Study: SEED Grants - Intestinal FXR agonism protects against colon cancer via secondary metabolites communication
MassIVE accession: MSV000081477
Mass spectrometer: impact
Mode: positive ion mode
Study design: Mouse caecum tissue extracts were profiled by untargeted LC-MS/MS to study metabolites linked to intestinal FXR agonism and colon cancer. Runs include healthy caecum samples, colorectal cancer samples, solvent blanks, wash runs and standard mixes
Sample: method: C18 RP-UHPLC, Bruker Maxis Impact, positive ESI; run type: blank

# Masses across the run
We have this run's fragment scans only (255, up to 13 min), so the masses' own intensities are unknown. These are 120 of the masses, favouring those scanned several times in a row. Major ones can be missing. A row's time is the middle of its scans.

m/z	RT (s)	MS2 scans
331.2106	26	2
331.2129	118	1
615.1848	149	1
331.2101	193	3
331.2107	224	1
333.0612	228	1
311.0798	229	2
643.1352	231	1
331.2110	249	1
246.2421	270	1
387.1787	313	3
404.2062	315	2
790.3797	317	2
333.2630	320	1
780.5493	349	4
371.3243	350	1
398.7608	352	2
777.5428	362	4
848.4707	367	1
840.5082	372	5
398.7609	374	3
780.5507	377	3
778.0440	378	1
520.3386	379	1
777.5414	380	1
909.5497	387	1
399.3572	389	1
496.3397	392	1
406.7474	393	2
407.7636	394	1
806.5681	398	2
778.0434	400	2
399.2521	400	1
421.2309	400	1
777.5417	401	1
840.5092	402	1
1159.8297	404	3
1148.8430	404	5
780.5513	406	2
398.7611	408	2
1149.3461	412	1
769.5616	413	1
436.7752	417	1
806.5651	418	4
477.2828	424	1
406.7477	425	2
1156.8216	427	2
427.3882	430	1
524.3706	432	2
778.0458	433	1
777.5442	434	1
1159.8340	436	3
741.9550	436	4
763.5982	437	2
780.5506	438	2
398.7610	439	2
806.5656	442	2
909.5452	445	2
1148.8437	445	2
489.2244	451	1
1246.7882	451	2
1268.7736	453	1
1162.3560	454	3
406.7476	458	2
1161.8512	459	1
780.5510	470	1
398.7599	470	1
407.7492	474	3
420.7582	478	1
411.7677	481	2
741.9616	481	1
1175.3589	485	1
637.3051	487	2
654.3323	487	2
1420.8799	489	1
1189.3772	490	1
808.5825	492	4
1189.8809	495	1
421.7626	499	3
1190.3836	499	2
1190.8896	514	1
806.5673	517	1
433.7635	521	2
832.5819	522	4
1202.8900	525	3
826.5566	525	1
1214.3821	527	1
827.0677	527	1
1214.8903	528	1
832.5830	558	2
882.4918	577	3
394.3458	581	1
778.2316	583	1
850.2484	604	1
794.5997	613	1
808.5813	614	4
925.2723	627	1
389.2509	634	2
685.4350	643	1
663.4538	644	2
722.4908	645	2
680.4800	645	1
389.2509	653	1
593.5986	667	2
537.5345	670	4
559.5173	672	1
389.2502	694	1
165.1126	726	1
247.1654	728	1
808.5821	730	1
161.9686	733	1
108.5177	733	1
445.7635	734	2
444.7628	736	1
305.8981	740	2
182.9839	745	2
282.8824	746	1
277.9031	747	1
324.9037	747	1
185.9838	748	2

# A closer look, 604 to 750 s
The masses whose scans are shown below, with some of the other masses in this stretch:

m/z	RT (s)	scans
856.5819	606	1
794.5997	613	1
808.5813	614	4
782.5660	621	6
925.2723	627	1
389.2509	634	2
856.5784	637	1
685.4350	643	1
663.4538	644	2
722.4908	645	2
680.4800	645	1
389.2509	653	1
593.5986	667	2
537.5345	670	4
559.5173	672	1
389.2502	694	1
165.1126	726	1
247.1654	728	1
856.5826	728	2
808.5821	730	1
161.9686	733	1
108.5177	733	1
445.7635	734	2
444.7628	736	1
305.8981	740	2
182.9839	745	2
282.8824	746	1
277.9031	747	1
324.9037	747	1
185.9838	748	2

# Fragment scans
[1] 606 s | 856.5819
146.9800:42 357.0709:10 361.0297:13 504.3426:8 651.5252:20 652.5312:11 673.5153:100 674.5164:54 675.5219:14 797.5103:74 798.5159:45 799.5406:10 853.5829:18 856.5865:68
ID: Tentatively the lipid PC 40:6 (C48H84NO8P, [M+Na]+). Estimated probability 0.53.
Peaks: 797.5103: C45H75NaO8P+ | 798.5159: C45H76NaO8P+• | 856.5865: precursor

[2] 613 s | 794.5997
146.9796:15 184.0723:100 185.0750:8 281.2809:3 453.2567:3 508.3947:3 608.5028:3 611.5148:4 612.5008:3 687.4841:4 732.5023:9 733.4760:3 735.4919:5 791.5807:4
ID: Tentative composition C46H85NO7P+. Estimated probability 0.63. Class: Glycerophospholipids.

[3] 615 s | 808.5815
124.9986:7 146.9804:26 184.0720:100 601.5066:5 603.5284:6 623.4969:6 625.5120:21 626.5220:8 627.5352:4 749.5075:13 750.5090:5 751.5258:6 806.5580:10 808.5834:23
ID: Tentative composition C46H83NO8P+. Another ion of the same compound would help confirm this. Estimated probability 0.53.
Peaks: 623.4969: C34H72O7P+ | 627.5352: C41H71O4+ | 749.5075: C43H74O8P+ | 751.5258: C43H76O8P+ | 808.5834: precursor

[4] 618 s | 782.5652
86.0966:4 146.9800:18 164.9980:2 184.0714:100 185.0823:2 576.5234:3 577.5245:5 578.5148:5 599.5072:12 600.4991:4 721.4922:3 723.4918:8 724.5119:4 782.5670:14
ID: The ion is C42H82NNaO8P+.

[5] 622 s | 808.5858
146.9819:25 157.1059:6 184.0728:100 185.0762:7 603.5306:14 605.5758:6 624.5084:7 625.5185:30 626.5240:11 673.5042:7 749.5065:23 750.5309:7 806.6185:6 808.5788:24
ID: Tentatively the lipid PC 38:5 (C46H82NO8P, [M+H]+). Another ion of the same compound would help confirm this. Estimated probability 0.61.
Peaks: 603.5306: C39H71O4+ | 624.5084: C37H71NO4P+ | 749.5065: C43H74O8P+ | 808.5788: precursor

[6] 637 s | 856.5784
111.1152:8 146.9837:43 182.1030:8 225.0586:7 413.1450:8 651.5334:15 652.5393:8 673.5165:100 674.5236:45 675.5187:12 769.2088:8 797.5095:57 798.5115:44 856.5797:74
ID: Tentatively the lipid PC 40:6 (C48H84NO8P, [M+Na]+). Estimated probability 0.55.
Peaks: 146.9837: C4H4O4P+ | 182.1030: C6H16NO5+ | 797.5095: C45H75NaO8P+ | 798.5115: C45H76NaO8P+• | 856.5797: precursor

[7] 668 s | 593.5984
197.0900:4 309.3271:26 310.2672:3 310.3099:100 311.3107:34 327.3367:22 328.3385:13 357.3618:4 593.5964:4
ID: Likely CCCCCCCCCCCCCCCCCC(=O)NCCNC(=O)CCCCCCCCCCCCCCCCC or a close isomer (C38H76N2O2, [M+H]+). Estimated probability 0.75. Class: Fatty Acyls.
Peaks: 309.3271: C20H41N2+ | 310.3099: C20H40NO+ | 327.3367: C20H43N2O+ | 593.5964: precursor

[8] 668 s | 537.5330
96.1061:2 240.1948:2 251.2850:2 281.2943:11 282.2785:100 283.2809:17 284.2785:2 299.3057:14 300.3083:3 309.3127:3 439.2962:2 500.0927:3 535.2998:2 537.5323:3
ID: Tentatively N-[2-(hexadecanoylamino)ethyl]hexadecanamide, CCCCCCCCCCCCCCCC(=O)NCCNC(=O)CCCCCCCCCCCCCCC or a related isomer (C34H68N2O2, [M+H]+). Estimated probability 0.67. Class: Fatty Acyls.
Peaks: 281.2943: C18H37N2+ | 282.2785: C18H36NO+ | 299.3057: C18H39N2O+ | 537.5323: precursor

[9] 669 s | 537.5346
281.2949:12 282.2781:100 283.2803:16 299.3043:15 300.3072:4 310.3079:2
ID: Tentatively N-[2-(hexadecanoylamino)ethyl]hexadecanamide, CCCCCCCCCCCCCCCC(=O)NCCNC(=O)CCCCCCCCCCCCCCC or a related isomer (C34H68N2O2, [M+H]+). Estimated probability 0.68. Class: Fatty Acyls.
Peaks: 281.2949: C18H37N2+ | 282.2781: C18H36NO+ | 299.3043: C18H39N2O+

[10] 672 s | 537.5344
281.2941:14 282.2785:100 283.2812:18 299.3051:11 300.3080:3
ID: Tentatively N-[2-(hexadecanoylamino)ethyl]hexadecanamide, CCCCCCCCCCCCCCCC(=O)NCCNC(=O)CCCCCCCCCCCCCCC or a related isomer (C34H68N2O2, [M+H]+). Estimated probability 0.68. Class: Fatty Acyls.
Peaks: 281.2941: C18H37N2+ | 282.2785: C18H36NO+ | 299.3051: C18H39N2O+

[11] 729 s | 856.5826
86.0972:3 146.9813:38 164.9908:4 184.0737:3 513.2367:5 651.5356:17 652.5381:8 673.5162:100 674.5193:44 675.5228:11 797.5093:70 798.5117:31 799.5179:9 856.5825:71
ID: Tentatively the lipid PC 40:6 (C48H84NO8P, [M+Na]+). Estimated probability 0.56.
Peaks: 146.9813: C2H5NaO4P+ | 513.2367: C27H39NaO6P+ | 651.5356: C43H71O4+ | 797.5093: C45H75NaO8P+ | 856.5825: precursor

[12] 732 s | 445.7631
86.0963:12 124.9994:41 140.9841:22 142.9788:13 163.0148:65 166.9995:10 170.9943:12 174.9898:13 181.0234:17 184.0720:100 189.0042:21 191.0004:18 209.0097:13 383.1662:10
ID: By mass alone: 86.0963 C5H12N+. No formula scored well. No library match.

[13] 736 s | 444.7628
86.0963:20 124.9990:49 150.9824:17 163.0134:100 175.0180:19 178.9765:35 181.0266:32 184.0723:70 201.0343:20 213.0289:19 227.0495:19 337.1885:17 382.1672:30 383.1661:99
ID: By mass alone: 86.0963 C5H12N+. No formula scored well. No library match.

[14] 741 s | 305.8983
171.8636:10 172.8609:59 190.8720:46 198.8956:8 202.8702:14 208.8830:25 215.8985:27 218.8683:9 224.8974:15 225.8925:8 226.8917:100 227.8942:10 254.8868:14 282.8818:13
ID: Reads as inorganic or metal-containing ion. Estimated probability 0.80.

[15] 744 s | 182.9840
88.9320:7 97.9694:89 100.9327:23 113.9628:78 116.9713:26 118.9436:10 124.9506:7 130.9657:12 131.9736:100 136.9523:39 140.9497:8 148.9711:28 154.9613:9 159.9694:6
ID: Reads as inorganic or metal-containing ion. Estimated probability 0.80.

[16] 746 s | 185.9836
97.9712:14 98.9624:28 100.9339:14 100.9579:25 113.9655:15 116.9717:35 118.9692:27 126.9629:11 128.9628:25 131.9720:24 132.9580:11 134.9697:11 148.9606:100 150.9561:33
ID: Reads as inorganic or metal-containing ion. Estimated probability 0.65.

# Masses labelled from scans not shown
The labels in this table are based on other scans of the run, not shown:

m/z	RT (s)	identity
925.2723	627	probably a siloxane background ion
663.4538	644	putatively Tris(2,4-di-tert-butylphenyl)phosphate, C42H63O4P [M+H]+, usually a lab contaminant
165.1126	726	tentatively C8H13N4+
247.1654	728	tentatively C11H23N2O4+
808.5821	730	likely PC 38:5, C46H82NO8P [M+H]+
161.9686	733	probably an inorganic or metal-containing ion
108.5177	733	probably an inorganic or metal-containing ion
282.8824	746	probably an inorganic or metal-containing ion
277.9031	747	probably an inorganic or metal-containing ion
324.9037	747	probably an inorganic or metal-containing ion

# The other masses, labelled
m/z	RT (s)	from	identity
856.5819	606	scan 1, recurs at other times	tentatively PC 40:6, C48H84NO8P [M+Na]+ (perhaps background, or a peak's tail)
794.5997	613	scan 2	tentatively C46H85NO7P+
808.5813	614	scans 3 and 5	tentatively PC 38:5, C46H82NO8P [M+H]+
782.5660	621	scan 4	probably C42H82NNaO8P+
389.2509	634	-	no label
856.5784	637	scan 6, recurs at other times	tentatively PC 40:6, C48H84NO8P [M+Na]+ (perhaps background, or a peak's tail)
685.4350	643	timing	probably [M+Na]+ of the molecule that gives 663.4538 (putatively Tris(2,4-di-tert-butylphenyl)phosphate), usually a lab contaminant
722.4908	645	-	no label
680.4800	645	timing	probably [M+NH4]+ of the molecule that gives 663.4538 (putatively Tris(2,4-di-tert-butylphenyl)phosphate), usually a lab contaminant
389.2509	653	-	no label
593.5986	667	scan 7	likely CCCCCCCCCCCCCCCCCC(=O)NCCNC(=O)CCCCCCCCCCCCCCCCC or an isomer, C38H76N2O2 [M+H]+, usually a lab contaminant
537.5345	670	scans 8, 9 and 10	tentatively N-[2-(hexadecanoylamino)ethyl]hexadecanamide or an isomer, C34H68N2O2 [M+H]+, usually a lab contaminant
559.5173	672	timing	probably [M+Na]+ of the molecule that gives 537.5345 (tentatively N-[2-(hexadecanoylamino)ethyl]hexadecanamide or an isomer), usually a lab contaminant
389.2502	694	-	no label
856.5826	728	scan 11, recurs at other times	tentatively PC 40:6, C48H84NO8P [M+Na]+ (perhaps background, or a peak's tail)
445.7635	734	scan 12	no label
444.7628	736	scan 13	no label
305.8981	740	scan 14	probably an inorganic or metal-containing ion
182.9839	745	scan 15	probably an inorganic or metal-containing ion
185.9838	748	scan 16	probably an inorganic or metal-containing ion

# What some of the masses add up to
- At 644 s, 3 masses probably come from one molecule, putatively Tris(2,4-di-tert-butylphenyl)phosphate (C42H63O4P), usually a lab contaminant: 663.4538 [M+H]+, 685.4350 [M+Na]+ and 680.4800 [M+NH4]+.
- At 670 s, 2 masses probably come from one molecule, tentatively N-[2-(hexadecanoylamino)ethyl]hexadecanamide or an isomer (C34H68N2O2), usually a lab contaminant: 537.5345 [M+H]+ and 559.5173 [M+Na]+.